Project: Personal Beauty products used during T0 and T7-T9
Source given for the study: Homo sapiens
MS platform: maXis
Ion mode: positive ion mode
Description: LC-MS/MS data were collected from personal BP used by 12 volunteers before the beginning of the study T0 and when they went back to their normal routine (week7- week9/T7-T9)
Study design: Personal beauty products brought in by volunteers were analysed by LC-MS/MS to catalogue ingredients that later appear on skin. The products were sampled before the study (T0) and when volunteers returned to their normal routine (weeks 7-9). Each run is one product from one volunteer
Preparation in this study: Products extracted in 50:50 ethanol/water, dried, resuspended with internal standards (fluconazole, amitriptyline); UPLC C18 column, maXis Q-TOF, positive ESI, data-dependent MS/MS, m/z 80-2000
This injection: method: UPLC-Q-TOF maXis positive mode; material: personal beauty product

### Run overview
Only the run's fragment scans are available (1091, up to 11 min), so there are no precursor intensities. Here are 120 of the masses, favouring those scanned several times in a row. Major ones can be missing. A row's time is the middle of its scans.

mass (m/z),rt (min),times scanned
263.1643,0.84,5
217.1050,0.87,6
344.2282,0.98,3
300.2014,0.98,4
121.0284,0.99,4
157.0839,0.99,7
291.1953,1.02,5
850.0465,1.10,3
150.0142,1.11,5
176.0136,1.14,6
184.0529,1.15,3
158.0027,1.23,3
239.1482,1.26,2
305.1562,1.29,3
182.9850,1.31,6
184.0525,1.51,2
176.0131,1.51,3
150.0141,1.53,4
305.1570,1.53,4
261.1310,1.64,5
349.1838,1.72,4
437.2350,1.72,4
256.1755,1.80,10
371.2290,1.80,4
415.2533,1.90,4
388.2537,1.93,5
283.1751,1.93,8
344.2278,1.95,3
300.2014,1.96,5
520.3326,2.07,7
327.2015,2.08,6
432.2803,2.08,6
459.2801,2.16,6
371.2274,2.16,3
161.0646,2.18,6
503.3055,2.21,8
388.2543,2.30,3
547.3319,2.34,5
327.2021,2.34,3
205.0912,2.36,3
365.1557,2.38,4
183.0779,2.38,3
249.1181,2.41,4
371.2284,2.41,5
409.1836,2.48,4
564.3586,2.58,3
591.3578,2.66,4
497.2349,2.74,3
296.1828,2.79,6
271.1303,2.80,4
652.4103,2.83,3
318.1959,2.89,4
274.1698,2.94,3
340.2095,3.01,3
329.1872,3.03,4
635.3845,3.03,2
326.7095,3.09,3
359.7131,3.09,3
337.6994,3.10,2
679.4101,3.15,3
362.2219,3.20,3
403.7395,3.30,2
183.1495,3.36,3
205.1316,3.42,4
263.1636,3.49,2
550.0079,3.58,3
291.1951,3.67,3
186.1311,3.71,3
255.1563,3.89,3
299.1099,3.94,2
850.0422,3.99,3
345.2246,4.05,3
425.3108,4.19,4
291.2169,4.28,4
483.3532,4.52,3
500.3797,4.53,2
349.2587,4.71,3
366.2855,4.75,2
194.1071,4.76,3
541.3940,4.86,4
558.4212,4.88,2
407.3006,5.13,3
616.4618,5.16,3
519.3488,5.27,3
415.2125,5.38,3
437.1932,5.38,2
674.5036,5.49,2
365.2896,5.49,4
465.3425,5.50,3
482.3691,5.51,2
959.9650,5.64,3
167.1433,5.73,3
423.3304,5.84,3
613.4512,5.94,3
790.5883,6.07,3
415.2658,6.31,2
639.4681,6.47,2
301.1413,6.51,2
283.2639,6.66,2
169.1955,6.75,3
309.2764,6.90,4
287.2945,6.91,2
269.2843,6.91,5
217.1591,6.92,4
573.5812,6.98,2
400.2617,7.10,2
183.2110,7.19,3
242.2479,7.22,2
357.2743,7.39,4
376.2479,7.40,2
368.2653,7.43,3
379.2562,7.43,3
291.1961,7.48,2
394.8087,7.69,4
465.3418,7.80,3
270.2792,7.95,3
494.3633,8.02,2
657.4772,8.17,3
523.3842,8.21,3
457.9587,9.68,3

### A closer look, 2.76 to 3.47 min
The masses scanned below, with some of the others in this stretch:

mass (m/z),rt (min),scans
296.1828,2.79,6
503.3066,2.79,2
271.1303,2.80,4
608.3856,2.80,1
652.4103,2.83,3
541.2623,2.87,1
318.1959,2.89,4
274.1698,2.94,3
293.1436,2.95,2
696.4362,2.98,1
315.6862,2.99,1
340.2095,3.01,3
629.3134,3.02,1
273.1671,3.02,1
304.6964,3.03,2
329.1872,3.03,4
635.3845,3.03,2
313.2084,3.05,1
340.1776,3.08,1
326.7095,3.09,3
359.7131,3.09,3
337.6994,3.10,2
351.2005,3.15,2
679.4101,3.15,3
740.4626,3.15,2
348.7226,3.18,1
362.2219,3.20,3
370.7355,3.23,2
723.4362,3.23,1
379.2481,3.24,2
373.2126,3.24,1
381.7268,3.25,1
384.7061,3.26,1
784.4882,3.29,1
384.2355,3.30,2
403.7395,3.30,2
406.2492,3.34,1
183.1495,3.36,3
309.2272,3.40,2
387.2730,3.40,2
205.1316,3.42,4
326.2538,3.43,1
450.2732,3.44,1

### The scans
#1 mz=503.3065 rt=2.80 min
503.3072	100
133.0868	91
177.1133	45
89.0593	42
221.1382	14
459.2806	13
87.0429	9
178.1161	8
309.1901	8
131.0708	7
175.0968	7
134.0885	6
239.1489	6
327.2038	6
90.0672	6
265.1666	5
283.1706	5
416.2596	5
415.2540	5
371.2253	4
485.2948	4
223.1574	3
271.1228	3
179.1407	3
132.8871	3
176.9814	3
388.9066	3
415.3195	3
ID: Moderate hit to undecaethylene glycol, OCCOCCOCCOCCOCCOCCOCCOCCOCCOCCOCCO; C22H46O12 as [M+H]+. The formula is firmer than the structure. Compound class: Organooxygen compounds.
Peak assignments:
m/z 503.3072 C22H47O12+ (precursor)
m/z 459.2806 C20H43O11+ (loss of C2H4O)
m/z 327.2038 C14H31O8+
m/z 265.1666 C12H25O6+
m/z 239.1489 C10H23O6+
m/z 221.1382 C10H21O5+
m/z 177.1133 C8H17O4+
m/z 175.0968 C8H15O4+
m/z 133.0868 C6H13O3+
m/z 131.0708 C6H11O3+
m/z 89.0593 C4H9O2+
m/z 87.0429 C4H7O2+

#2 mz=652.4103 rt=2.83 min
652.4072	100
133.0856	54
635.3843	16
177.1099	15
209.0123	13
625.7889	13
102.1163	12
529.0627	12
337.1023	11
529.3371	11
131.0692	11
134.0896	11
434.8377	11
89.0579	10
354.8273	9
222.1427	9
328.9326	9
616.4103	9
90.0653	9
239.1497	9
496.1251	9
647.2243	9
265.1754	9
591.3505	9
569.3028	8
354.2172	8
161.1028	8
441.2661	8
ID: Tentative composition C28H62NO15+. A better scan would help confirm this.

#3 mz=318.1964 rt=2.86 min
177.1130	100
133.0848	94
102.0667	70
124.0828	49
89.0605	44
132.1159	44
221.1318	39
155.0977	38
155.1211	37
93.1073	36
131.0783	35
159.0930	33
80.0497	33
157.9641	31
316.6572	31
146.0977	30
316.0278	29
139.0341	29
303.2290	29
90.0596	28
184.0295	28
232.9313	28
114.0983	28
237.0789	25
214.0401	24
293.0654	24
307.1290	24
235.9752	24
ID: By mass alone: 89.0605 C4H9O2+, 80.0497 C5H6N+. No confident formula. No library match.

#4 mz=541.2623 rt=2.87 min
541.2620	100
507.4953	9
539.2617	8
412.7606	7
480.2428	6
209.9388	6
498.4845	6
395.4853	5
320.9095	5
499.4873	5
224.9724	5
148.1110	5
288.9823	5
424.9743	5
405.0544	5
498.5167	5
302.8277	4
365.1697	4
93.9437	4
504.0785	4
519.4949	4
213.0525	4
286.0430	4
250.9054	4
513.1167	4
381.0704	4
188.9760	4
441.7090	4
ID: Appears at about the same time as scan 1, and together they fit one molecule, C22H46O12, as [M+H]+ there and [M+K]+ here. So this ion is probably C22H46KO12+.

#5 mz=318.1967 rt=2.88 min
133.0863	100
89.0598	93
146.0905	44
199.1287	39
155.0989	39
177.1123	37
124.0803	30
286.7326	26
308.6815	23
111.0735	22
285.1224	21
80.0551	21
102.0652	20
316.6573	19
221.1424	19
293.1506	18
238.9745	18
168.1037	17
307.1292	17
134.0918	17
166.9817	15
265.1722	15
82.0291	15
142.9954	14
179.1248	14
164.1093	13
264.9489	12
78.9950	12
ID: By mass alone: 102.0652 C3H8N3O+, 89.0598 C4H9O2+, 82.0291 C4H4NO+. No confident formula. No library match.

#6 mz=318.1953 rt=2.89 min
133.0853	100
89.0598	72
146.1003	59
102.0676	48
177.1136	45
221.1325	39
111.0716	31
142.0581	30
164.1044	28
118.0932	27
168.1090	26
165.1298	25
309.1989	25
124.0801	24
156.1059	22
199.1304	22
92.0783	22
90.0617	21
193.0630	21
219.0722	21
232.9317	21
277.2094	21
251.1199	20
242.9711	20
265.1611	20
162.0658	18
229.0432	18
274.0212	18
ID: By mass alone: 89.0598 C4H9O2+. No confident formula. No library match.

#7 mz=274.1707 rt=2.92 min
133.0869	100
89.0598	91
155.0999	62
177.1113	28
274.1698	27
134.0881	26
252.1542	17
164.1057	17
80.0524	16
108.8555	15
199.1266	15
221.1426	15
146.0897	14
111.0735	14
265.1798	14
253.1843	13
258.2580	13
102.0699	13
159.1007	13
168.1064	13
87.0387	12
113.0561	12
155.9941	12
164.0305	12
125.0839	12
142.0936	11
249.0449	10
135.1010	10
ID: No confident formula. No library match.

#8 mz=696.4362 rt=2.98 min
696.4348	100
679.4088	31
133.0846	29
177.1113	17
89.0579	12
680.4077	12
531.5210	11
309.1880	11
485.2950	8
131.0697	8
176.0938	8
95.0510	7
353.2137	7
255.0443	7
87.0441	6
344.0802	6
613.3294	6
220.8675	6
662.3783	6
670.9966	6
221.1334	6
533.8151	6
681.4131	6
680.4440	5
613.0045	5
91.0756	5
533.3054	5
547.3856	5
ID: Tentative composition C30H66NO16+. Estimated probability 0.74.
Peak assignments:
m/z 696.4348 C30H66NO16+ (precursor)
m/z 680.4077 C29H62NO16+ (loss of CH4)
m/z 679.4088 C30H63O16+ (loss of NH3)
m/z 547.3856 C29H55O9+
m/z 344.0802 C10H18NO12+
m/z 309.1880 C14H29O7+
m/z 221.1334 C17H17+
m/z 177.1113 C8H17O4+
m/z 133.0846 C6H13O3+
m/z 131.0697 C6H11O3+
m/z 91.0756 C4H11O2+
m/z 87.0441 C4H7O2+

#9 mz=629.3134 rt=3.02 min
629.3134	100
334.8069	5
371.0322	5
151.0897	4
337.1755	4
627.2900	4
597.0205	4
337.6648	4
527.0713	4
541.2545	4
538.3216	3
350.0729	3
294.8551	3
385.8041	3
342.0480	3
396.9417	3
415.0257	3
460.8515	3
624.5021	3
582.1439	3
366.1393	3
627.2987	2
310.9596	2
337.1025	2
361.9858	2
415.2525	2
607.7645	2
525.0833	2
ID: Tentative composition C26H54KO14+. This ion alone may not settle the call.

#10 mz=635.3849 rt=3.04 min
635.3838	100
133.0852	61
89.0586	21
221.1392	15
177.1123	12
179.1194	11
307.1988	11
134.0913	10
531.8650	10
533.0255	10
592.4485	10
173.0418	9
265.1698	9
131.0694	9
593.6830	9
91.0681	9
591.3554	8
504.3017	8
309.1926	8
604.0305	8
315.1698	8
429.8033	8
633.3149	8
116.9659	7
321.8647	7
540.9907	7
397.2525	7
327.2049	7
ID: Tentative composition C28H59O15+. A better scan would help confirm this.

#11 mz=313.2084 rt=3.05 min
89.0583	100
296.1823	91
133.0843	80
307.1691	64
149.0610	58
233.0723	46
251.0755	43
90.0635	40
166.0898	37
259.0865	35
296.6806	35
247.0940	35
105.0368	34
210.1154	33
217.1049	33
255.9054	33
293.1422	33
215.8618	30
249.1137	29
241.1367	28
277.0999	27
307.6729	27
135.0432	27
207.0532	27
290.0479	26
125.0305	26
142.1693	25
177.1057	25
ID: Mass differences fit NH3 to 296.1823. By mass alone: 89.0583 C4H9O2+. No confident formula. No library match.

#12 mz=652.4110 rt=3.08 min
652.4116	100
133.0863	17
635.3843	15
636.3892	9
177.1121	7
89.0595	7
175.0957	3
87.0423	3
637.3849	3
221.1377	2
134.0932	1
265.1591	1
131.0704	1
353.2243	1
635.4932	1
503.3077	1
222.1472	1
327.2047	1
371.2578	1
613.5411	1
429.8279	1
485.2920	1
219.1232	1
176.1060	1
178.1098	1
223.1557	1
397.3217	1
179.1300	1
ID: Likely HO-PEG14-OH, OCCOCCOCCOCCOCCOCCOCCOCCOCCOCCOCCOCCOCCOCCO (C28H58O15, [M+NH4]+). Estimated probability 0.80. Likely class: Organooxygen compounds.
Peak assignments:
m/z 652.4116 C28H62NO15+ (precursor)
m/z 635.3843 C28H59O15+ (loss of NH3)
m/z 503.3077 C22H47O12+ (*OCCOCCOCCOCCOCCOCCOCCOCCOCCOCCOCCO)
m/z 353.2243 C27H29+
m/z 265.1591 C19H21O+
m/z 222.1472 C13H20NO2+
m/z 221.1377 C10H21O5+ (*CCOCCOCCOCCOCCO)
m/z 219.1232 C10H19O5+
m/z 177.1121 C8H17O4+ (*CCOCCOCCOCCO)
m/z 176.1060 C11H14NO+
m/z 175.0957 C8H15O4+
m/z 133.0863 C6H13O3+ (*CCOCCOCCO)
m/z 131.0704 C6H11O3+
m/z 89.0595 C4H9O2+ (*CCOCCO)
Structure candidates for C28H58O15 [M+NH4]+, most likely first:
80% HO-PEG14-OH, OCCOCCOCCOCCOCCOCCOCCOCCOCCOCCOCCOCCOCCOCCO
20% something else

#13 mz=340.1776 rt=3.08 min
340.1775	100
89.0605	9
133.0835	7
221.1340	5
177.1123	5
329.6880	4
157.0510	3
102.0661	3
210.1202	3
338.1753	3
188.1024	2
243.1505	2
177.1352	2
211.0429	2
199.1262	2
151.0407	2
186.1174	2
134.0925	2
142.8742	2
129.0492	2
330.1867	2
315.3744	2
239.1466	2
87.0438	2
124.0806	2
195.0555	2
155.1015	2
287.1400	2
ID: By mass alone: 89.0605 C4H9O2+, 87.0438 C4H7O2+. No confident formula. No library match.

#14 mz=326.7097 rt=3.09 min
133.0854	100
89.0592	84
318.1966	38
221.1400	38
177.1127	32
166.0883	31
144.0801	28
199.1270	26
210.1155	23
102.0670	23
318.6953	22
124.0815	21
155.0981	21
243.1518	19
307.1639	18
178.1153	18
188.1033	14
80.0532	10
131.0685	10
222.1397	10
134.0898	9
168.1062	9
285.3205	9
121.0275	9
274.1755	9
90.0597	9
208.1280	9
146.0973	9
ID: By mass alone: 89.0592 C4H9O2+. No confident formula. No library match.

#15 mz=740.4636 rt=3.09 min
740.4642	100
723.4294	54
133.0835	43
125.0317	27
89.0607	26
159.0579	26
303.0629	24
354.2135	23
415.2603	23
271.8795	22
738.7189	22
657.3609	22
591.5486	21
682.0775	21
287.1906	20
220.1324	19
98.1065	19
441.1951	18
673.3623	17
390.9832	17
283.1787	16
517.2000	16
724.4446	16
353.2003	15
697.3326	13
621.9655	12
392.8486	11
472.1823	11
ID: Tentative composition C32H70NO17+. A better scan would help confirm this.

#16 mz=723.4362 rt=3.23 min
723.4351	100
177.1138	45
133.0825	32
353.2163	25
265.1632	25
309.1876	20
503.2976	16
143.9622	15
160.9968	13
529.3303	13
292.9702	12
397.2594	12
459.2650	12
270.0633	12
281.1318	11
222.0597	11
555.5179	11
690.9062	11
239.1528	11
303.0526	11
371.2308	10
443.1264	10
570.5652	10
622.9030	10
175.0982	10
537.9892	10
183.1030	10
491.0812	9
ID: Tentative composition C32H67O17+. This ion alone may not settle the call.

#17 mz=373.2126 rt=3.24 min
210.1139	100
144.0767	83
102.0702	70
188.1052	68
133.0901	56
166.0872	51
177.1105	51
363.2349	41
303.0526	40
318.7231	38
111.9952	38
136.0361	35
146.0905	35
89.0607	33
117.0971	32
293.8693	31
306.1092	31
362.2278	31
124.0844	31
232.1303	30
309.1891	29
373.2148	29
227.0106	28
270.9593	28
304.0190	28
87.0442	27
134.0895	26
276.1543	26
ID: By mass alone: 89.0607 C4H9O2+, 87.0442 C4H7O2+. No confident formula. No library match.

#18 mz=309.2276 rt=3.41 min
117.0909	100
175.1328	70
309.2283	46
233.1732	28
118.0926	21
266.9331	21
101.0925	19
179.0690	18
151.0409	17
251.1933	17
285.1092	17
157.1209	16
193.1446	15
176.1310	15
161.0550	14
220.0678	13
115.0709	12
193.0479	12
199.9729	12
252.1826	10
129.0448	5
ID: Tentative composition C15H33O6+. This ion alone may not settle the call. Estimated probability 0.72.
Peak assignments:
m/z 309.2283 C15H33O6+ (precursor)
m/z 233.1732 C12H25O4+ (loss of C3H8O2)
m/z 193.1446 C9H21O4+
m/z 175.1328 C9H19O3+
m/z 157.1209 C9H17O2+
m/z 117.0909 C6H13O2+

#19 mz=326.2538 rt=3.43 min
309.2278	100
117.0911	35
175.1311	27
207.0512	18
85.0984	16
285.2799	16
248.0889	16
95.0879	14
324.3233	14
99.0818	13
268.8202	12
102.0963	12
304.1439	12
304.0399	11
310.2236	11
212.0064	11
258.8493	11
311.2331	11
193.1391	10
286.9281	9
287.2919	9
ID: Ion formula C15H36NO6+; adduct and structure open. A better scan would help confirm this.

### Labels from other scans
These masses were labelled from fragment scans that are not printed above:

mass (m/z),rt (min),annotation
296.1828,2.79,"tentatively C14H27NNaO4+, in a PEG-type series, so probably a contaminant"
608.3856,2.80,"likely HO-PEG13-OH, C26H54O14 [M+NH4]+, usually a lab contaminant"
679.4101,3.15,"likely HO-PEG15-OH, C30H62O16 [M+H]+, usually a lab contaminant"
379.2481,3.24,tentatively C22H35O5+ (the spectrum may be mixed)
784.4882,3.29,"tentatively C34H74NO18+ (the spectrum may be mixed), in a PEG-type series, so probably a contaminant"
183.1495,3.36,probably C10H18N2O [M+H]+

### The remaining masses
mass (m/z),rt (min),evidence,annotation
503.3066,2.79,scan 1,"tentatively undecaethylene glycol or an isomer, C22H46O12 [M+H]+, usually a lab contaminant"
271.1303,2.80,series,"likely a PEG-type polymer or detergent, one of a series with steps of C2H4O"
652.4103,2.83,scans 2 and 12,"likely HO-PEG14-OH, C28H58O15 [M+NH4]+, usually a lab contaminant"
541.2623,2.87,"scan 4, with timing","probably [M+K]+ of the molecule that gives 503.3066 (tentatively undecaethylene glycol or an isomer), usually a lab contaminant"
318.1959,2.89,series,"likely a PEG-type polymer or detergent, one of a series with steps of C2H4O"
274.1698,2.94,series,"likely a PEG-type polymer or detergent, one of a series with steps of C2H4O"
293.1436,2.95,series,"likely a PEG-type polymer or detergent, one of a series with steps of C2H4O"
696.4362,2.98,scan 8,"tentatively C30H66NO16+, in a PEG-type series, so probably a contaminant"
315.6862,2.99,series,"likely a PEG-type polymer or detergent, one of a series with steps of C2H4O"
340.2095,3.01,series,"likely a PEG-type polymer or detergent, one of a series with steps of C2H4O"
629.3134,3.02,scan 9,tentatively C26H54KO14+
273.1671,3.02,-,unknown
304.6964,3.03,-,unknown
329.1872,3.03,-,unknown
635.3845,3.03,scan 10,tentatively C28H59O15+
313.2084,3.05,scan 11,unknown
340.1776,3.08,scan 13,unknown
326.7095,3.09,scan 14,unknown
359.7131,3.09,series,"likely a PEG-type polymer or detergent, one of a series with steps of C2H4O"
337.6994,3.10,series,"likely a PEG-type polymer or detergent, one of a series with steps of C2H4O"
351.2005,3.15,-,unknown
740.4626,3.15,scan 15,"tentatively C32H70NO17+, in a PEG-type series, so probably a contaminant"
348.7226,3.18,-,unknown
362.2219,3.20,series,"likely a PEG-type polymer or detergent, one of a series with steps of C2H4O"
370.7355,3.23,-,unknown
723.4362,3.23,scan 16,tentatively C32H67O17+
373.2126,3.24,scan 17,unknown
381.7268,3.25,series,"likely a PEG-type polymer or detergent, one of a series with steps of C2H4O"
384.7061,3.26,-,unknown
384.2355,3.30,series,"likely a PEG-type polymer or detergent, one of a series with steps of C2H4O"
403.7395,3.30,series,"likely a PEG-type polymer or detergent, one of a series with steps of C2H4O"
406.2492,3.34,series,"likely a PEG-type polymer or detergent, one of a series with steps of C2H4O"
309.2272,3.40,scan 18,tentatively C15H33O6+
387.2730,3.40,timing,probably [2M+Na]+ of the molecule that gives 183.1495 (C10H18N2O)
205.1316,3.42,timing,probably [M+Na]+ of the molecule that gives 183.1495 (C10H18N2O)
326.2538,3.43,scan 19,probably C15H36NO6+
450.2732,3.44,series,"likely a PEG-type polymer or detergent, one of a series with steps of C2H4O"

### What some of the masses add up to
- At 2.79 min, 2 masses probably come from one molecule, tentatively undecaethylene glycol or an isomer (C22H46O12), usually a lab contaminant: 503.3066 [M+H]+ and 541.2623 [M+K]+.
- At 3.36 min, 3 masses probably come from one molecule, C10H18N2O: 183.1495 [M+H]+, 205.1316 [M+Na]+ and 387.2730 [2M+Na]+.